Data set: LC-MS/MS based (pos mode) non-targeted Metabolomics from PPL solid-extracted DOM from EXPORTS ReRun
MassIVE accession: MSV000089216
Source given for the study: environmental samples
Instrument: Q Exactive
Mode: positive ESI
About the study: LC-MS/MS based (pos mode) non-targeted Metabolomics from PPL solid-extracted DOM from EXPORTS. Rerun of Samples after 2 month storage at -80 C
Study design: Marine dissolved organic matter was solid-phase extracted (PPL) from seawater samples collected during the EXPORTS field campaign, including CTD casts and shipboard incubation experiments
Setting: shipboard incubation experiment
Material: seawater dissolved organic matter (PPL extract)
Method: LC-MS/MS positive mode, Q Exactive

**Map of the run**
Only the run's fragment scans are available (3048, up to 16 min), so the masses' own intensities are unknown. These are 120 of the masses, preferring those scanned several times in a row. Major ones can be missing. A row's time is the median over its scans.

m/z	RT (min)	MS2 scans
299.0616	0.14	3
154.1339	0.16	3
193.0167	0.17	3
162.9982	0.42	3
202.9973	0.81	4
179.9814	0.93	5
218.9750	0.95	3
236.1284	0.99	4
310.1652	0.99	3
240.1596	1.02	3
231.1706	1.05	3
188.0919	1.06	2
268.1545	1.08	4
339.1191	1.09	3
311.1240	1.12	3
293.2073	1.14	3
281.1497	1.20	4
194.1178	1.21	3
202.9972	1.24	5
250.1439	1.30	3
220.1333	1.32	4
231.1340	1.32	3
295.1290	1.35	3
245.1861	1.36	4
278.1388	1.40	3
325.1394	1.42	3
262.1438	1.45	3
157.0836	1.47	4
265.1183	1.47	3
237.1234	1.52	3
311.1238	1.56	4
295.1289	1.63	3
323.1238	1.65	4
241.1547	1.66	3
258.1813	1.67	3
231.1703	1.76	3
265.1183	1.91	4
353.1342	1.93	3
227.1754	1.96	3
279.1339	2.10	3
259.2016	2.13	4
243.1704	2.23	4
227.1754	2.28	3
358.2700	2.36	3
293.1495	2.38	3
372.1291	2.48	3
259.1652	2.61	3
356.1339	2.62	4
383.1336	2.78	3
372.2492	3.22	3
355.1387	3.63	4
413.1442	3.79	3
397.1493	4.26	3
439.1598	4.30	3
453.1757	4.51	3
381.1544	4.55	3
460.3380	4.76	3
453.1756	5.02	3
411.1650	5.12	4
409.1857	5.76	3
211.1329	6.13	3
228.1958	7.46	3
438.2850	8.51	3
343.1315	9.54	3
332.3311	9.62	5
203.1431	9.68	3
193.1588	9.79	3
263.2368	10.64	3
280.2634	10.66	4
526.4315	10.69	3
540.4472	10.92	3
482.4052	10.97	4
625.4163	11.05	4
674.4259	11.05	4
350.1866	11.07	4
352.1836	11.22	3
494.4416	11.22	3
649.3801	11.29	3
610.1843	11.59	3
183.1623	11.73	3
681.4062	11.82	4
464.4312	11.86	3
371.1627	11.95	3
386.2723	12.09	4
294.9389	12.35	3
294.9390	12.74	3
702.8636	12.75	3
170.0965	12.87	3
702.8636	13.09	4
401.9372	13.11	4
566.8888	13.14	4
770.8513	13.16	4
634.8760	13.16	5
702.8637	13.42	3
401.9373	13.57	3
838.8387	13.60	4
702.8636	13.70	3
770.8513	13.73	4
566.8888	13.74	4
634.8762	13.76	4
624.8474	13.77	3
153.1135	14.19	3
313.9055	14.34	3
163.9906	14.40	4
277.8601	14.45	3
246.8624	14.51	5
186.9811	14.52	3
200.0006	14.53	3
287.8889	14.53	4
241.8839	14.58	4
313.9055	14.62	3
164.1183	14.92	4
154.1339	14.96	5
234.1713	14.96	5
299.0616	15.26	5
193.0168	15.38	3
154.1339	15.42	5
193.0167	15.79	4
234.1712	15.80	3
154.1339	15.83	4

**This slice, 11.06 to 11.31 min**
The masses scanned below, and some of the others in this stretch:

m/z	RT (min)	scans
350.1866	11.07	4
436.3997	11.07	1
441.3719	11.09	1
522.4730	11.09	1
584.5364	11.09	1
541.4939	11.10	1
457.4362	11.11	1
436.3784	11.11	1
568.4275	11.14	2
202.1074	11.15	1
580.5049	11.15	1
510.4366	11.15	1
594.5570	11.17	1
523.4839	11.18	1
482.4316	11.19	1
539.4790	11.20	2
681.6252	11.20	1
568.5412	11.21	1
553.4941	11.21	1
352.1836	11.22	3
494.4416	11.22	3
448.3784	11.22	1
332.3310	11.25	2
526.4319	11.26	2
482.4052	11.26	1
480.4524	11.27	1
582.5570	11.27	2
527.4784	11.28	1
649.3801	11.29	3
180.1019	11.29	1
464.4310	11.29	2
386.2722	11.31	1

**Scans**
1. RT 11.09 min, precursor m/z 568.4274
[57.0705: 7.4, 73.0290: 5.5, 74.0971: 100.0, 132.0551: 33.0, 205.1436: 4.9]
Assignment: Fragments with one fitting formula: 74.0971 C4H12N+, 73.0290 C3H5O2+. No confident formula. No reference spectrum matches.

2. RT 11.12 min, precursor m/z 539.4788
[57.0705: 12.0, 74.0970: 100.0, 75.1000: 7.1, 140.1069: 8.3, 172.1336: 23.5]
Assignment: Tentative formulas, best first: C32H63N2O4+, score 0.71. The first would be C32H62N2O4 as [M+H]+. Assuming C32H63N2O4+: peaks explained: 172.1336 C9H18NO2+, 140.1069 C8H14NO+, 74.0970 C4H12N+, 57.0705 C4H9+. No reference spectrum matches.

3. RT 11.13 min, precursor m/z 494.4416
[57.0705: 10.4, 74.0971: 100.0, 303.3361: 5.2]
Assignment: Best ion formula, uncertain: C27H60NO6+. This spectrum alone may not be enough to confirm it. Confidence 0.60.
Peak formulas, by exact mass:
- m/z 57.0705 C4H9+

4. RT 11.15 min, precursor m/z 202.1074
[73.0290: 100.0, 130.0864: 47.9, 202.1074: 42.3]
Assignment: Composition C9H16NO4+; not identified further. Confidence 0.99. Class: Carboxylic acids and derivatives.
Peak formulas, by exact mass:
- m/z 202.1074 precursor
- m/z 130.0864 C6H12NO2+ loss of C3H4O2
- m/z 73.0290 C3H5O2+ loss of C6H11NO2

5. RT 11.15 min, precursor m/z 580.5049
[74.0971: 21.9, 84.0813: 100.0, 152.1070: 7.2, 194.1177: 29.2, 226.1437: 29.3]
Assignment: Tentative formulas, best first: C34H66N3O4+, score 0.61. Assuming C34H66N3O4+: fragment formulas: 226.1437 C12H20NO3+, 194.1177 C11H16NO2+, 152.1070 C9H14NO+, 84.0813 C5H10N+, 74.0971 C4H12N+. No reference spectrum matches.

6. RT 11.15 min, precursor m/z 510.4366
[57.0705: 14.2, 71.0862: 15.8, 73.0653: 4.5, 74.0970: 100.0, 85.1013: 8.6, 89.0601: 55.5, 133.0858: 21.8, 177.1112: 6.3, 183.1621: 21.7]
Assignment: Best ion formula, uncertain: C27H60NO7+. Confidence 0.76.
Peak formulas, by exact mass:
- m/z 85.1013 C6H13+
- m/z 73.0653 C4H9O+
- m/z 71.0862 C5H11+
- m/z 57.0705 C4H9+

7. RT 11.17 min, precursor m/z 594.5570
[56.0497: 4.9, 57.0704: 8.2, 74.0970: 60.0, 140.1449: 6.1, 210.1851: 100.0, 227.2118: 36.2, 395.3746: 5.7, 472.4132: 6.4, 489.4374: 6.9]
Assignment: Fragments with one fitting formula: 74.0970 C4H12N+, 57.0704 C4H9+. Tentative formulas, best first: C36H72N3O3+, score 0.20. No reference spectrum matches.

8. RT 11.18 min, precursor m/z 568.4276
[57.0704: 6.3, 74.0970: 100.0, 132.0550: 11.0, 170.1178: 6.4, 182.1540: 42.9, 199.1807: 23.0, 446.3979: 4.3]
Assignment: Fragments with one fitting formula: 170.1178 C9H16NO2+, 74.0970 C4H12N+, 57.0704 C4H9+. No confident formula. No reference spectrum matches.

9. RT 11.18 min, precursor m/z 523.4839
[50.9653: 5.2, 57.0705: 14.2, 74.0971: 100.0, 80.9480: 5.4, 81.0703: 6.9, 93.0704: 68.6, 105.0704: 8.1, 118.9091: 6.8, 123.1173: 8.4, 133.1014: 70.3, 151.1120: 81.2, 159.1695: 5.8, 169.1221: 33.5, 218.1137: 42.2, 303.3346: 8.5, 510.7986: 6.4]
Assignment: Tentative formulas, best first: C32H63N2O3+, score 0.52. The first would be C32H62N2O3 as [M+H]+. Assuming C32H63N2O3+: assigned product ions: 169.1221 C10H17O2+, 151.1120 C10H15O+, 133.1014 C10H13+, 123.1173 C9H15+, 105.0704 C8H9+, 93.0704 C7H9+, 81.0703 C6H9+, 74.0971 C4H12N+, 57.0705 C4H9+. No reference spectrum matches.

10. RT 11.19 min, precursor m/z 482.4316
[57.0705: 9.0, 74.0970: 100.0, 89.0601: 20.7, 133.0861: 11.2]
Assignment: Fragments with one fitting formula: 133.0861 C6H13O3+, 89.0601 C4H9O2+, 74.0970 C4H12N+. Possible markers: 89.0601 (polyethylene glycol unit). No confident formula. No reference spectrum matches.

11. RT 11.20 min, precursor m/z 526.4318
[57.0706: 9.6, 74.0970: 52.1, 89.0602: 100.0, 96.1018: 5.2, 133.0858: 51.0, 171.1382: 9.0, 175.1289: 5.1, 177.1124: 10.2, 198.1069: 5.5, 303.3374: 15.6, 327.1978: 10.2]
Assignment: Best ion formula, uncertain: C27H60NO8+. Confidence 0.62. Class: Organooxygen compounds.
Peak formulas, by exact mass:
- m/z 171.1382 C10H19O2+
- m/z 57.0706 C4H9+

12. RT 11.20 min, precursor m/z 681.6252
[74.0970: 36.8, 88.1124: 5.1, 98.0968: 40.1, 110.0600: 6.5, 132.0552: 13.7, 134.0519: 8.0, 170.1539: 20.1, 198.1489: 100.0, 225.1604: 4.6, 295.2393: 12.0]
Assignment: Fragments with one fitting formula: 110.0600 C6H8NO+, 98.0968 C6H12N+, 88.1124 C5H14N+, 74.0970 C4H12N+. No confident formula. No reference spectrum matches.

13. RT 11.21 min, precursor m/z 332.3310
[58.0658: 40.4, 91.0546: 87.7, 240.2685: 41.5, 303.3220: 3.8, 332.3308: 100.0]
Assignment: Benzyl-dimethyl-tetradecylammonium, CCCCCCCCCCCCCC[N+](C)(C)Cc1ccccc1 or a close isomer (C23H42N, [M]+). Confidence 0.96.
Ranked candidates for C23H42N [M]+:
- 0.48 Benzyl-dimethyl-tetradecylammonium, CCCCCCCCCCCCCC[N+](C)(C)Cc1ccccc1
- 0.52 none of these
Peak formulas, by exact mass:
- m/z 332.3308 precursor
- m/z 240.2685 C16H34N+ loss of C7H8
- m/z 91.0546 C7H7+
- m/z 58.0658 C3H8N+

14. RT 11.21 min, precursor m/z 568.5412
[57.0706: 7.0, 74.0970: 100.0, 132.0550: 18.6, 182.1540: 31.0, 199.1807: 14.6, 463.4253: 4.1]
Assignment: Fragments with one fitting formula: 74.0970 C4H12N+. Tentative formulas, best first: C34H70N3O3+, score 0.13. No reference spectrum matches.

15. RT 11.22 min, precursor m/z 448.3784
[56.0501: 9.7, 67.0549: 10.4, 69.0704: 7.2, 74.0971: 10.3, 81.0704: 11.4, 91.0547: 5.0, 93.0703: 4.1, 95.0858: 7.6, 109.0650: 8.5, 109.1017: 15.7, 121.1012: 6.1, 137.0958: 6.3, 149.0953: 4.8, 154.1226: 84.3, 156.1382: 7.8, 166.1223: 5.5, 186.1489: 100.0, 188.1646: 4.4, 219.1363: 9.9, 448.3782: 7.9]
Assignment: Best ion formula, uncertain: C28H50NO3+. Confidence 0.87.
Peak formulas, by exact mass:
- m/z 448.3782 precursor
- m/z 188.1646 C10H22NO2+
- m/z 186.1489 C10H20NO2+
- m/z 166.1223 C10H16NO+
- m/z 156.1382 C9H18NO+
- m/z 154.1226 C9H16NO+
- m/z 137.0958 C9H13O+
- m/z 121.1012 C9H13+
- m/z 109.1017 C8H13+
- m/z 109.0650 C7H9O+
- m/z 95.0858 C7H11+
- m/z 93.0703 C7H9+
- m/z 91.0547 C7H7+
- m/z 81.0704 C6H9+
- m/z 74.0971 C4H12N+
- m/z 69.0704 C5H9+
- m/z 67.0549 C5H7+
- m/z 56.0501 C3H6N+

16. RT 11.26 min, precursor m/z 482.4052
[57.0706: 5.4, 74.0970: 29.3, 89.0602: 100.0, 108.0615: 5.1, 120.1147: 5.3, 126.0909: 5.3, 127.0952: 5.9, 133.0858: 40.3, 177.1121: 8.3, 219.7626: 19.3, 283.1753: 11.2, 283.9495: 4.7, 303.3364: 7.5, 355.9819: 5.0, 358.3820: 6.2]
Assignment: Composition C25H56NO7+; not identified further. Confidence 0.95. Class: Organooxygen compounds.
Peak formulas, by exact mass:
- m/z 283.1753 C12H27O7+ loss of C13H29N
- m/z 57.0706 C4H9+

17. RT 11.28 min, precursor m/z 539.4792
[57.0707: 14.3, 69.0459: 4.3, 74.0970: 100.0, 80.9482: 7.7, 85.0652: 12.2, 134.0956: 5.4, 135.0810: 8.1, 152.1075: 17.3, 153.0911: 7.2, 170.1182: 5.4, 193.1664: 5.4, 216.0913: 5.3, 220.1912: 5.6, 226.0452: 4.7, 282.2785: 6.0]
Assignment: Tentative formulas, best first: C32H63N2O4+, score 0.73. The first would be C32H62N2O4 as [M+H]+. Assuming C32H63N2O4+: peaks explained: 220.1912 C11H26NO3+, 170.1182 C9H16NO2+, 153.0911 C9H13O2+, 152.1075 C9H14NO+, 135.0810 C9H11O+, 85.0652 C5H9O+, 74.0970 C4H12N+, 57.0707 C4H9+. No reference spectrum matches.

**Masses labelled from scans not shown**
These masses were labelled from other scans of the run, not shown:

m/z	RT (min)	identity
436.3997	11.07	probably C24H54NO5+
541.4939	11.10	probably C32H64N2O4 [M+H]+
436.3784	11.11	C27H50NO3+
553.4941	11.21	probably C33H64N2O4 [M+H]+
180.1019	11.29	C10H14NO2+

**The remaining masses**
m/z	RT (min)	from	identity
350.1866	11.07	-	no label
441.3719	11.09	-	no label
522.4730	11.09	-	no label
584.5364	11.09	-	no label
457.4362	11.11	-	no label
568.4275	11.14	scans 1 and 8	no label
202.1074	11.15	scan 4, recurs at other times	C9H16NO4+ (perhaps background, or a peak's tail)
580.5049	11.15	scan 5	no label
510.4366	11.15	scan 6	tentatively C27H60NO7+
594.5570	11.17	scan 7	no label
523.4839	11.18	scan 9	no label
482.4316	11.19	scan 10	no label
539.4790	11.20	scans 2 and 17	no label
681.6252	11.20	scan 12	no label
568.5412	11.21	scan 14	no label
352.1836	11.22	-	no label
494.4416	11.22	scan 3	tentatively C27H60NO6+
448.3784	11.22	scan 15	tentatively C28H50NO3+
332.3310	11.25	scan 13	Benzyl-dimethyl-tetradecylammonium or an isomer, C23H42N [M]+, usually a lab contaminant
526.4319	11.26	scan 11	tentatively C27H60NO8+, in a PEG-type series, so probably a contaminant
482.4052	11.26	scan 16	C25H56NO7+, in a PEG-type series, so probably a contaminant
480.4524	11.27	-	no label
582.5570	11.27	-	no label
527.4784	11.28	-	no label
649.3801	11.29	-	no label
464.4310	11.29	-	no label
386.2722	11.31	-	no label